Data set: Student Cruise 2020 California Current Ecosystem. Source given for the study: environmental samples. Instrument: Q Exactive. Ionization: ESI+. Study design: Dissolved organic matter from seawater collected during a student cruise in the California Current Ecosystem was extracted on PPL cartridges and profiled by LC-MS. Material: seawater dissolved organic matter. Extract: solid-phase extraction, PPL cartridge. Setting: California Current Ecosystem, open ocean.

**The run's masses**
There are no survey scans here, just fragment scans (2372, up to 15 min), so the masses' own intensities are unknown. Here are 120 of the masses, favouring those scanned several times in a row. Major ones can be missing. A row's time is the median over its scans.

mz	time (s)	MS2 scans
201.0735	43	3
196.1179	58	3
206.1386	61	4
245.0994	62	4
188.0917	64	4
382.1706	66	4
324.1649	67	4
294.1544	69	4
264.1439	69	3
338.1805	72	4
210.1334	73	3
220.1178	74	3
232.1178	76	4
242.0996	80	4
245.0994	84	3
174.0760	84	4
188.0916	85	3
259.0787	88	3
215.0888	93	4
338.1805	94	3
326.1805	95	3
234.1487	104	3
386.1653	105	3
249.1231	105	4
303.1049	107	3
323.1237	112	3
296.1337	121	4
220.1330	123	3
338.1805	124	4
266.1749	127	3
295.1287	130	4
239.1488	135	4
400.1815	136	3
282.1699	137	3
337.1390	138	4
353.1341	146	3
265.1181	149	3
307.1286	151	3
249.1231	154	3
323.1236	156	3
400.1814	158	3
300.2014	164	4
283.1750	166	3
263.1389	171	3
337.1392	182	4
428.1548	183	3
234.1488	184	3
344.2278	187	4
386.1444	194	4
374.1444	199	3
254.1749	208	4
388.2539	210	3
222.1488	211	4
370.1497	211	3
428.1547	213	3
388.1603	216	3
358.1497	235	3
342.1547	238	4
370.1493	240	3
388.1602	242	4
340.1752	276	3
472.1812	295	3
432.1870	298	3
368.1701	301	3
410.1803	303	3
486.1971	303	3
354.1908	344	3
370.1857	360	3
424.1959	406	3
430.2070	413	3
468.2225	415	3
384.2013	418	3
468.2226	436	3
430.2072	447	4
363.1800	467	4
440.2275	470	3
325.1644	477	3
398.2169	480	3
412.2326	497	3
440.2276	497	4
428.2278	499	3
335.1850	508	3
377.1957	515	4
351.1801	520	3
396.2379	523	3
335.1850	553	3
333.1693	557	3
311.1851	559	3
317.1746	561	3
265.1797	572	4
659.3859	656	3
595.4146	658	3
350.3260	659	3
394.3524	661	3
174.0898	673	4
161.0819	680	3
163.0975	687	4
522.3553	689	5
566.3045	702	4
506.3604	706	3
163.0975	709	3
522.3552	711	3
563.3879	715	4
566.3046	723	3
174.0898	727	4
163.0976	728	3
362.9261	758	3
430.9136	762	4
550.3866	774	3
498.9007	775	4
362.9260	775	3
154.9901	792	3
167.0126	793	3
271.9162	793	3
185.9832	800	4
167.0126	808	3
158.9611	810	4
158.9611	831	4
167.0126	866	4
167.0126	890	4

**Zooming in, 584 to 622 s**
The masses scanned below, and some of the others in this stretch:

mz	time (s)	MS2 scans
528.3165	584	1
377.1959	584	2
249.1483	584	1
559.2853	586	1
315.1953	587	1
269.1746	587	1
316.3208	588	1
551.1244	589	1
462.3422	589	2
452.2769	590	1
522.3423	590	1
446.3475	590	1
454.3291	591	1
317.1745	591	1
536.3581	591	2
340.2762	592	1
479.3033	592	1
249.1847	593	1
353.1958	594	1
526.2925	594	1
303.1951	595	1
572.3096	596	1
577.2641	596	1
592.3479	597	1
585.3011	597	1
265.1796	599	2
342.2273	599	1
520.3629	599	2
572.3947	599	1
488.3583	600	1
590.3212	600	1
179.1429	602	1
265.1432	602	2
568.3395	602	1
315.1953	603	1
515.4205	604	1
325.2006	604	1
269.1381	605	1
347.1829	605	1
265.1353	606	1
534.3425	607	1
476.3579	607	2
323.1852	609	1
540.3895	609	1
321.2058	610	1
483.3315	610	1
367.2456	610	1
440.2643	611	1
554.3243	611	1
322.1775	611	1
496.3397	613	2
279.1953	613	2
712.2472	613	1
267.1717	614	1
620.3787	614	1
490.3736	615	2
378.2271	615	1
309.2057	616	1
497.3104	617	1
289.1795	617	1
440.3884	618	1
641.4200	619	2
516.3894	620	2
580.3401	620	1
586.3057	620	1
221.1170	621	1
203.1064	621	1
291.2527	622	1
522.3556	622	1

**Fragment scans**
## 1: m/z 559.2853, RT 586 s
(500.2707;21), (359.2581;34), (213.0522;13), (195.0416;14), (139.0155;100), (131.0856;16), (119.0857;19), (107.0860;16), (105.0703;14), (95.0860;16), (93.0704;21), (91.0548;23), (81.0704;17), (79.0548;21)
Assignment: Best ion formula, uncertain: C28H48O7PS+.
Peak formulas, by exact mass:
  79.0548 = C6H7+
  81.0704 = C6H9+
  91.0548 = C7H7+
  93.0704 = C7H9+
  95.0860 = C7H11+
  105.0703 = C8H9+
  107.0860 = C8H11+
  119.0857 = C9H11+
  131.0856 = C10H11+
  139.0155 = C3H8O4P+
  195.0416 = C6H12O5P+
  213.0522 = C6H14O6P+
  359.2581 = C23H35O3+

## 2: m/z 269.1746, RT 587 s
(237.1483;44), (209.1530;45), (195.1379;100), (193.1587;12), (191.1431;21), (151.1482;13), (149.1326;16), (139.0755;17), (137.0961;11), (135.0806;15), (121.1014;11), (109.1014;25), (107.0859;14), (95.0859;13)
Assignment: Ion C15H25O4+, likely [M+H]+ of C15H24O4; structure open.
Peak formulas, by exact mass:
  95.0859 = C7H11+ (loss of C8H14O4)
  107.0859 = C8H11+ (loss of C7H14O4)
  109.1014 = C8H13+ (loss of C7H12O4)
  121.1014 = C9H13+ (loss of C6H12O4)
  135.0806 = C9H11O+ (loss of C6H14O3)
  137.0961 = C9H13O+ (loss of C6H12O3)
  139.0755 = C8H11O2+ (loss of C7H14O2)
  149.1326 = C11H17+ (loss of C4H8O4)
  151.1482 = C11H19+ (loss of C4H6O4)
  191.1431 = C13H19O+ (loss of C2H6O3)
  193.1587 = C13H21O+ (loss of C2H4O3)
  195.1379 = C12H19O2+ (loss of C3H6O2)
  237.1483 = C14H21O3+ (loss of CH4O)

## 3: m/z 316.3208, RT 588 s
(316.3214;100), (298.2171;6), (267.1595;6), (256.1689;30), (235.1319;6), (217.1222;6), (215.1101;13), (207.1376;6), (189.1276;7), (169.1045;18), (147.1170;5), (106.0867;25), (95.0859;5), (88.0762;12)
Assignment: Best ion formula, uncertain: C19H42NO2+. A better scan would help confirm this.

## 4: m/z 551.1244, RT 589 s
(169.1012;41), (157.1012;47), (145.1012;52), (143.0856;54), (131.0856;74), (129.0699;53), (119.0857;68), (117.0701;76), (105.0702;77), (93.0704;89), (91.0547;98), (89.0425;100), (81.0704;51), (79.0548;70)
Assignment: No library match. Ranked ion formulas (unconfirmed): C22H31O12S2+ 0.88. Top candidate: [M+H]+ of C22H30O12S2. If C22H31O12S2+: peaks explained: 169.1012 C13H13+, 157.1012 C12H13+, 145.1012 C11H13+, 143.0856 C11H11+, 131.0856 C10H11+, 129.0699 C10H9+, 119.0857 C9H11+, 117.0701 C9H9+, 105.0702 C8H9+, 93.0704 C7H9+, 91.0547 C7H7+, 89.0425 C4H9S+, 81.0704 C6H9+, 79.0548 C6H7+.

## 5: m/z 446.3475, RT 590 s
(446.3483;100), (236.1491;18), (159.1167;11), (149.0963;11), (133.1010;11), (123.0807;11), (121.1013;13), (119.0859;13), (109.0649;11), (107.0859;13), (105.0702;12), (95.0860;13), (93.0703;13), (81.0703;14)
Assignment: Best ion formula, uncertain: C24H48NO6+.
Candidates for C24H44O6 [M+NH4]+, with the chance of each:
  Sorbitan monooleate, CCCCCCCCC=CCCCCCCCC(=O)OCC(O)C1OCC(O)C1O (0.23)
  not listed (0.77)
Peak formulas, by exact mass:
  81.0703 = C6H9+
  93.0703 = C7H9+
  95.0860 = C7H11+
  105.0702 = C8H9+
  107.0859 = C8H11+
  109.0649 = C7H9O+
  119.0859 = C9H11+
  121.1013 = C9H13+
  123.0807 = C8H11O+
  133.1010 = C10H13+
  149.0963 = C10H13O+
  159.1167 = C12H15+
  236.1491 = C10H22NO5+
  446.3483 = C24H48NO6+ (precursor)

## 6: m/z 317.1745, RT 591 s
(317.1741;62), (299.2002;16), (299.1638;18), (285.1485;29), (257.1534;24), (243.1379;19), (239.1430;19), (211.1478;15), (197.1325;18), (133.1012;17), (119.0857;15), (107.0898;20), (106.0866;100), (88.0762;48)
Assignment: Best ion formula, uncertain: C19H25O4+.
Peak formulas, by exact mass:
  119.0857 = C9H11+ (loss of C10H14O4)
  133.1012 = C10H13+ (loss of C9H12O4)
  197.1325 = C15H17+ (loss of C4H8O4)
  211.1478 = C16H19+ (loss of C3H6O4)
  239.1430 = C17H19O+ (loss of C2H6O3)
  243.1379 = C16H19O2+ (loss of C3H6O2)
  285.1485 = C18H21O3+ (loss of CH4O)
  317.1741 = C19H25O4+ (precursor)

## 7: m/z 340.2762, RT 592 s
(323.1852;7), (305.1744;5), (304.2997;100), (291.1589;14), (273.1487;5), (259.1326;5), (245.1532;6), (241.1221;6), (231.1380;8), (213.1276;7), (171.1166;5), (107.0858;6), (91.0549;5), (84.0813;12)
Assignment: Best ion formula, uncertain: C21H39ClN+.
Candidates for C21H38ClN [M+H]+, with the chance of each:
  CCCCC(Cl)(CCC)C1CCC2(C)CCCC2C1CC(C)=N (0.20)
  2-chloro-4-ethyl-1-tetradecyl-2H-pyridine, CCCCCCCCCCCCCCN1C=CC(CC)=CC1Cl (0.05)
  not listed (0.75)
Peak formulas, by exact mass:
  84.0813 = C5H10N+
  91.0549 = C7H7+
  107.0858 = C8H11+
  304.2997 = C21H38N+ (loss of HCl)

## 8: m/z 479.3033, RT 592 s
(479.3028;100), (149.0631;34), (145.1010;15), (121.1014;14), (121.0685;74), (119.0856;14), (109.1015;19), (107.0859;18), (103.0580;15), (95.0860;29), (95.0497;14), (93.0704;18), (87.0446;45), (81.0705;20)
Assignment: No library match. Ranked ion formulas (unconfirmed): C24H47O7S+ 0.81. Top candidate: [M+H]+ of C24H46O7S. If C24H47O7S+: assigned product ions: 149.0631 C6H13O2S+, 145.1010 C11H13+, 121.1014 C9H13+, 121.0685 C5H13OS+, 119.0856 C9H11+, 109.1015 C8H13+, 107.0859 C8H11+, 103.0580 C5H11S+, 95.0860 C7H11+, 95.0497 C6H7O+, 93.0704 C7H9+, 87.0446 C4H7O2+, 81.0705 C6H9+.

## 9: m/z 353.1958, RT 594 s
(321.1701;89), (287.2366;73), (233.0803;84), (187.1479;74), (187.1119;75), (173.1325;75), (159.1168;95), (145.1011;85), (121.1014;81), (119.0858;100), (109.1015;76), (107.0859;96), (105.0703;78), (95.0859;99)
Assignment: Ion C19H29O6+, likely [M+H]+ of C19H28O6; structure open.
Peak formulas, by exact mass:
  95.0859 = C7H11+
  105.0703 = C8H9+
  107.0859 = C8H11+
  109.1015 = C8H13+
  119.0858 = C9H11+
  121.1014 = C9H13+
  145.1011 = C11H13+
  159.1168 = C12H15+ (loss of C7H14O6)
  173.1325 = C13H17+ (loss of C6H12O6)
  187.1119 = C13H15O+ (loss of C6H14O5)
  187.1479 = C14H19+ (loss of C5H10O6)
  321.1701 = C18H25O5+ (loss of CH4O)

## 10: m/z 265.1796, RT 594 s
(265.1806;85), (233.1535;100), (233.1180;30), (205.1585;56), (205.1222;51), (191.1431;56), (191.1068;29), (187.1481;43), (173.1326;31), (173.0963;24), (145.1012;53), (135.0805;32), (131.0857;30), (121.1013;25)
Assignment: Ion C16H25O3+, likely [M+H]+ of C16H24O3; structure open.
Peak formulas, by exact mass:
  121.1013 = C9H13+ (loss of C7H12O3)
  131.0857 = C10H11+ (loss of C6H14O3)
  135.0805 = C9H11O+ (loss of C7H14O2)
  145.1012 = C11H13+ (loss of C5H12O3)
  173.1326 = C13H17+ (loss of C3H8O3)
  187.1481 = C14H19+ (loss of C2H6O3)
  191.1068 = C12H15O2+ (loss of C4H10O)
  191.1431 = C13H19O+ (loss of C3H6O2)
  205.1222 = C13H17O2+ (loss of C3H8O)
  205.1585 = C14H21O+ (loss of C2H4O2)
  233.1535 = C15H21O2+ (loss of CH4O)
  265.1806 = C16H25O3+ (precursor)

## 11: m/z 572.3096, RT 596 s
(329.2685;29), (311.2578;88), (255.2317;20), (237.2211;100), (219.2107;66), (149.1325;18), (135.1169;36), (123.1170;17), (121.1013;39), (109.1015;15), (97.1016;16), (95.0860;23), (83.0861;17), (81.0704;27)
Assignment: Probably SQMG 16:1, C25H46O11S, as [M+NH4]+.
Peak formulas, by exact mass:
  81.0704 = C6H9+
  83.0861 = C6H11+
  95.0860 = C7H11+
  97.1016 = C7H13+
  109.1015 = C8H13+
  121.1013 = C9H13+
  123.1170 = C9H15+
  135.1169 = C10H15+
  149.1325 = C11H17+
  219.2107 = C16H27+
  237.2211 = C16H29O+
  255.2317 = C16H31O2+
  311.2578 = C19H35O3+
  329.2685 = C19H37O4+

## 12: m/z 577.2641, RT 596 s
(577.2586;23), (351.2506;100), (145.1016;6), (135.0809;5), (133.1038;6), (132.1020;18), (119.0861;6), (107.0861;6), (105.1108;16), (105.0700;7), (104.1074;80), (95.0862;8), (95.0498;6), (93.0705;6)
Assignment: Elutes with scan 11, and together they fit one molecule, C25H46O11S, as [M+NH4]+ there and [M+Na]+ here. The ion is then C25H46NaO11S+.

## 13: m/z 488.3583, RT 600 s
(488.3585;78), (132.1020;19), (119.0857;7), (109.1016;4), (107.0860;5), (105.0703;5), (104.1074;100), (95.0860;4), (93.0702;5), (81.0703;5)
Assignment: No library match. Ranked ion formulas (unconfirmed): C26H50NO7+ 0.81. If C26H50NO7+: peaks explained: 132.1020 C6H14NO2+, 119.0857 C9H11+, 109.1016 C8H13+, 107.0860 C8H11+, 105.0703 C8H9+, 104.1074 C5H14NO+, 95.0860 C7H11+, 93.0702 C7H9+, 81.0703 C6H9+.

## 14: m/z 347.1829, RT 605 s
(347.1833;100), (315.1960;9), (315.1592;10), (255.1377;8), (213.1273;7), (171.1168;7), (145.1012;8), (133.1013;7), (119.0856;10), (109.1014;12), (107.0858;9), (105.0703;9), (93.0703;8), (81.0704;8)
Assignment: Ion C18H28NaO5+, likely [M+Na]+ of C18H28O5; structure open. A better scan would help confirm this.
Peak formulas, by exact mass:
  81.0704 = C6H9+
  93.0703 = C7H9+
  105.0703 = C8H9+
  107.0858 = C8H11+
  109.1014 = C8H13+
  119.0856 = C9H11+
  133.1013 = C10H13+
  145.1012 = C11H13+
  171.1168 = C13H15+
  213.1273 = C15H17O+
  347.1833 = C18H28NaO5+ (precursor)

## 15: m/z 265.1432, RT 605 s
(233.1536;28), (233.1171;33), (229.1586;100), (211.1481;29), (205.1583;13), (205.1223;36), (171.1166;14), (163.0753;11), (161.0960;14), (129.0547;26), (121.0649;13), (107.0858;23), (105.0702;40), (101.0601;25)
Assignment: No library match. No formula scored well. Precursor loses CH4O to 233.1171, C2H4O2 to 205.1223. Low-mass fragments fit 129.0547 C6H9O3+, 121.0649 C8H9O+, 107.0858 C8H11+, 105.0702 C8H9+, 101.0601 C5H9O2+.

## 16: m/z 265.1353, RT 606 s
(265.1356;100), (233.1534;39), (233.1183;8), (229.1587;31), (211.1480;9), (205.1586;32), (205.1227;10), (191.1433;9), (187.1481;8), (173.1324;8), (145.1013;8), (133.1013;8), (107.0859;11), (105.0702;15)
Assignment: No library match. No formula scored well. Precursor loses HCl to 229.1587. Low-mass fragments fit 173.1324 C13H17+, 145.1013 C11H13+, 133.1013 C10H13+, 107.0859 C8H11+, 105.0702 C8H9+.

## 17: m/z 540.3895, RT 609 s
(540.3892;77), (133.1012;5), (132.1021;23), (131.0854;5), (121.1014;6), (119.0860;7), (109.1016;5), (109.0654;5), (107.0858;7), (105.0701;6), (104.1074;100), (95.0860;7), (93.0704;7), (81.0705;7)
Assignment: Best ion formula, uncertain: C30H54NO7+.
Peak formulas, by exact mass:
  81.0705 = C6H9+
  93.0704 = C7H9+
  95.0860 = C7H11+
  104.1074 = C5H14NO+
  105.0701 = C8H9+
  107.0858 = C8H11+
  109.0654 = C7H9O+
  109.1016 = C8H13+
  119.0860 = C9H11+
  121.1014 = C9H13+
  131.0854 = C10H11+
  132.1021 = C6H14NO2+
  133.1012 = C10H13+
  540.3892 = C30H54NO7+ (precursor)

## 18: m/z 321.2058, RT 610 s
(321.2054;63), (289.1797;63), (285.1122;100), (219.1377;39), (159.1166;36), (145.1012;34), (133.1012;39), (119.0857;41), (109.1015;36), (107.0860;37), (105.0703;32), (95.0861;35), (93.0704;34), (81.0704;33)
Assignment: The ion is C19H29O4+.
Peak formulas, by exact mass:
  81.0704 = C6H9+
  93.0704 = C7H9+
  95.0861 = C7H11+
  105.0703 = C8H9+
  107.0860 = C8H11+
  109.1015 = C8H13+
  119.0857 = C9H11+
  133.1012 = C10H13+ (loss of C9H16O4)
  145.1012 = C11H13+ (loss of C8H16O4)
  159.1166 = C12H15+ (loss of C7H14O4)
  219.1377 = C14H19O2+ (loss of C5H10O2)
  289.1797 = C18H25O3+ (loss of CH4O)
  321.2054 = C19H29O4+ (precursor)

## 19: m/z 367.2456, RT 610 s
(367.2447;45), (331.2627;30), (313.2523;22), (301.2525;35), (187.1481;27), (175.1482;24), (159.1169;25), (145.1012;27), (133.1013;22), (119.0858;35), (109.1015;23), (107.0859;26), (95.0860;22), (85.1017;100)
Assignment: Best ion formula, uncertain: C19H36NaO5+. This ion alone may not settle the call.
Peak formulas, by exact mass:
  85.1017 = C6H13+
  95.0860 = C7H11+
  107.0859 = C8H11+
  109.1015 = C8H13+
  119.0858 = C9H11+
  133.1013 = C10H13+
  145.1012 = C11H13+
  159.1169 = C12H15+
  175.1482 = C13H19+
  187.1481 = C14H19+
  367.2447 = C19H36NaO5+ (precursor)

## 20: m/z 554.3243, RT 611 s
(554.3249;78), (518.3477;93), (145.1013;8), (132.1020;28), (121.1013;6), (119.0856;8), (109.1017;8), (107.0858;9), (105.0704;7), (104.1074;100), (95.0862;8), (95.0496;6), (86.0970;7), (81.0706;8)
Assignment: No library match. No formula scored well. Low-mass fragments fit 145.1013 C11H13+, 132.1020 C6H14NO2+, 121.1013 C9H13+, 119.0856 C9H11+, 109.1017 C8H13+, 107.0858 C8H11+, 105.0704 C8H9+, 104.1074 C5H14NO+, 95.0862 C7H11+, 95.0496 C6H7O+, 86.0970 C5H12N+, 81.0706 C6H9+. Commonly read as 104.1074 (choline), though other structures fit.

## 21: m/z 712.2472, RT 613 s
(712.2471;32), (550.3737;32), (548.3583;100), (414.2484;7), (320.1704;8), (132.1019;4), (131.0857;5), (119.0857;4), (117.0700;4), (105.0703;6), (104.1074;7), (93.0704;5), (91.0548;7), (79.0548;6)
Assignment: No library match. No formula scored well. Low-mass fragments fit 105.0703 C8H9+, 104.1074 C5H14NO+, 93.0704 C7H9+, 91.0548 C7H7+, 79.0548 C6H7+.

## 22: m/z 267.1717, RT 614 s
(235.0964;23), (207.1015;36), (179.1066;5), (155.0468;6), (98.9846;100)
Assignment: [M+H]+ of C12H27O4P; best candidate, uncertain: Tributyl phosphate, CCCCOP(=O)(OCCCC)OCCCC. Class: Organic phosphoric acids and derivatives.
Candidates for C12H27O4P [M+H]+, with the chance of each:
  Tributyl phosphate, CCCCOP(=O)(OCCCC)OCCCC (0.63)
  Triisobutyl phosphate, CC(C)COP(=O)(OCC(C)C)OCC(C)C (0.08)
  not listed (0.29)
Peak formulas, by exact mass:
  98.9846 = H4O4P+ (loss of C12H24)
  155.0468 = C4H12O4P+ (loss of C8H16)

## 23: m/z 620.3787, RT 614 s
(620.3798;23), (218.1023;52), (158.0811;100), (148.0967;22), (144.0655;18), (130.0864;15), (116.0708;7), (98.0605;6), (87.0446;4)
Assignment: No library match. Ranked ion formulas (unconfirmed): C34H54NO9+ 0.77. If C34H54NO9+: fragment formulas: 218.1023 C9H16NO5+, 158.0811 C7H12NO3+, 87.0446 C4H7O2+.

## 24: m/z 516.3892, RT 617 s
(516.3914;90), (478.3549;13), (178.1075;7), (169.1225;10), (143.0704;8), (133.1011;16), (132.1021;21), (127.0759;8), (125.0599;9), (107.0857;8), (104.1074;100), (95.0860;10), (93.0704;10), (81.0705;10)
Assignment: Tentatively LDGCC 18:1, CCCCCCCCC=CCCCCCCCC(=O)OCC(O)COC(OCC[N+](C)(C)C)C(=O)[O-] or a related isomer (C28H53NO7, [M+H]+). A better scan would help confirm this.
Peak formulas, by exact mass:
  81.0705 = C6H9+
  93.0704 = C7H9+
  95.0860 = C7H11+
  104.1074 = C5H14NO+
  107.0857 = C8H11+
  125.0599 = C7H9O2+
  127.0759 = C7H11O2+
  132.1021 = C6H14NO2+
  133.1011 = C10H13+
  143.0704 = C7H11O3+
  169.1225 = C10H17O2+
  178.1075 = C7H16NO4+
  516.3914 = C28H54NO7+ (precursor)

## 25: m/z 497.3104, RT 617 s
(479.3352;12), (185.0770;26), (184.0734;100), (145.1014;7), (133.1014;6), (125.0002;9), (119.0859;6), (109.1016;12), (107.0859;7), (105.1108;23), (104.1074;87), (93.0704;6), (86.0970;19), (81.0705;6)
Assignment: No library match. No formula scored well. Low-mass fragments fit 145.1014 C11H13+, 133.1014 C10H13+, 119.0859 C9H11+, 109.1016 C8H13+, 107.0859 C8H11+, 104.1074 C5H14NO+, 93.0704 C7H9+, 86.0970 C5H12N+, 81.0705 C6H9+. Commonly read as 104.1074 (choline), though other structures fit.

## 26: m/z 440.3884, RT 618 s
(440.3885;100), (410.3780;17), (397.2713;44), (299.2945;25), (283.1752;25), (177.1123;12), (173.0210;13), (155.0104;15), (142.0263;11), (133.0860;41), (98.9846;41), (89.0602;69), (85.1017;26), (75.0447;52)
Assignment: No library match. No formula scored well. Low-mass fragments fit 133.0860 C6H13O3+, 89.0602 C4H9O2+, 85.1017 C6H13+, 75.0447 C3H7O2+. Commonly read as 133.0860 (polyethylene glycol unit), 89.0602 (polyethylene glycol unit), though other structures fit.

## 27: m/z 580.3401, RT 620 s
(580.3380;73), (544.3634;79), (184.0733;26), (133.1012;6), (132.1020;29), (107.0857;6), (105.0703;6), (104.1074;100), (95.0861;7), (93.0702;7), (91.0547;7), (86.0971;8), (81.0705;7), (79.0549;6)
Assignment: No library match. No formula scored well. Low-mass fragments fit 133.1012 C10H13+, 132.1020 C6H14NO2+, 107.0857 C8H11+, 105.0703 C8H9+, 104.1074 C5H14NO+, 95.0861 C7H11+, 93.0702 C7H9+, 91.0547 C7H7+, 86.0971 C5H12N+, 81.0705 C6H9+, 79.0549 C6H7+. Commonly read as 104.1074 (choline), though other structures fit.

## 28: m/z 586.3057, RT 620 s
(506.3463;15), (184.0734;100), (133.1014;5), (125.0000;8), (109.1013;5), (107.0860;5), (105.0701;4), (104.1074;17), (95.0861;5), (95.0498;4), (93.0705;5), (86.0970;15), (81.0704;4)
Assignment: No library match. No formula scored well. Low-mass fragments fit 107.0860 C8H11+, 104.1074 C5H14NO+, 95.0861 C7H11+, 86.0970 C5H12N+. Commonly read as 104.1074 (choline), though other structures fit.

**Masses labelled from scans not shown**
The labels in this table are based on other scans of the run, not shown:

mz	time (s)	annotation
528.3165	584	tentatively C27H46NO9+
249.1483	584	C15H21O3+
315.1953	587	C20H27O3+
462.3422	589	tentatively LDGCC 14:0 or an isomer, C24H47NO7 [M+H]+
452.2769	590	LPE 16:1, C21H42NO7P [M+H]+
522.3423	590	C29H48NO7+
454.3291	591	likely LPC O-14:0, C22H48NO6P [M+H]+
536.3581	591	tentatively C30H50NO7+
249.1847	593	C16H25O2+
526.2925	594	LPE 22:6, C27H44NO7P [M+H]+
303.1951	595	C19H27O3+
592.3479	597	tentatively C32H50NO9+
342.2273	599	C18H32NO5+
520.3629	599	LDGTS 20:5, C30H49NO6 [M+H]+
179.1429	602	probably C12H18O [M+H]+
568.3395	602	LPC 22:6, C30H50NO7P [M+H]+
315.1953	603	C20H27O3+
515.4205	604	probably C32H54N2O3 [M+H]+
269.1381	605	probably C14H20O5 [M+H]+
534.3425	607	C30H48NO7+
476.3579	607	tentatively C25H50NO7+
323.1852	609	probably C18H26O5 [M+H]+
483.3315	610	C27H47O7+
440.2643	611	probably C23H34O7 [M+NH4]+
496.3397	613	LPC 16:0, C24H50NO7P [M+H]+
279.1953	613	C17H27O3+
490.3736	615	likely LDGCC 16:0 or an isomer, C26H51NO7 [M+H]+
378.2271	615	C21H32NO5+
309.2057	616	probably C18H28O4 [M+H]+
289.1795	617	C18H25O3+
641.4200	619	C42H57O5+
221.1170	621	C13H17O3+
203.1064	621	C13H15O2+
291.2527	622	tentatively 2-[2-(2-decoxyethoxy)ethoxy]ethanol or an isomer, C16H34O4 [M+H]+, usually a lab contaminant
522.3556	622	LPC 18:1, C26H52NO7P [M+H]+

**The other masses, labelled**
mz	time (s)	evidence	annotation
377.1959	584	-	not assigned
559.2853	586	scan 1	tentatively C28H48O7PS+
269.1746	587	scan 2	probably C15H24O4 [M+H]+
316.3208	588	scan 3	tentatively C19H42NO2+
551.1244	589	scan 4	not assigned
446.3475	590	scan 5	tentatively C24H48NO6+
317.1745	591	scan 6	tentatively C19H25O4+
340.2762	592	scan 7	tentatively C21H39ClN+
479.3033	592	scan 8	not assigned
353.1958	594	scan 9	probably C19H28O6 [M+H]+
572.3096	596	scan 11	likely SQMG 16:1, C25H46O11S [M+NH4]+
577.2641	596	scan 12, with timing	probably [M+Na]+ of the molecule that gives 572.3096 (likely SQMG 16:1)
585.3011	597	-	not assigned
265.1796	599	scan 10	probably C16H24O3 [M+H]+
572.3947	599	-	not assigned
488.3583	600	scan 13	not assigned
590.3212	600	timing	probably [M+Na]+ of the molecule that gives 568.3395 (LPC 22:6)
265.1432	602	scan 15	not assigned
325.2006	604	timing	probably [M+H]+ of the molecule that gives 347.1829 (C18H28O5)
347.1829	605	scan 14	probably C18H28O5 [M+Na]+
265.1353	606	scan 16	not assigned
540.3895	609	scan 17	tentatively C30H54NO7+
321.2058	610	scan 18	C19H29O4+
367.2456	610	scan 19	tentatively C19H36NaO5+
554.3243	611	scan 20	not assigned
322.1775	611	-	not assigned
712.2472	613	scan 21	not assigned
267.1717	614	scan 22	tentatively Tributyl phosphate, C12H27O4P [M+H]+, usually a lab contaminant
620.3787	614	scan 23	not assigned
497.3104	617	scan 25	not assigned
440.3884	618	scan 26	not assigned
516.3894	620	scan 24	tentatively LDGCC 18:1 or an isomer, C28H53NO7 [M+H]+
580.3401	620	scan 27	not assigned
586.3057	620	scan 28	not assigned

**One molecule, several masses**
- At 596 s, 2 masses probably come from one molecule, likely SQMG 16:1 (C25H46O11S): 572.3096 [M+NH4]+ and 577.2641 [M+Na]+.
- At 602 s, 2 masses probably come from one molecule, LPC 22:6 (C30H50NO7P): 568.3395 [M+H]+ and 590.3212 [M+Na]+.
- At 605 s, 2 masses probably come from one molecule, C18H28O5: 347.1829 [M+Na]+ and 325.2006 [M+H]+.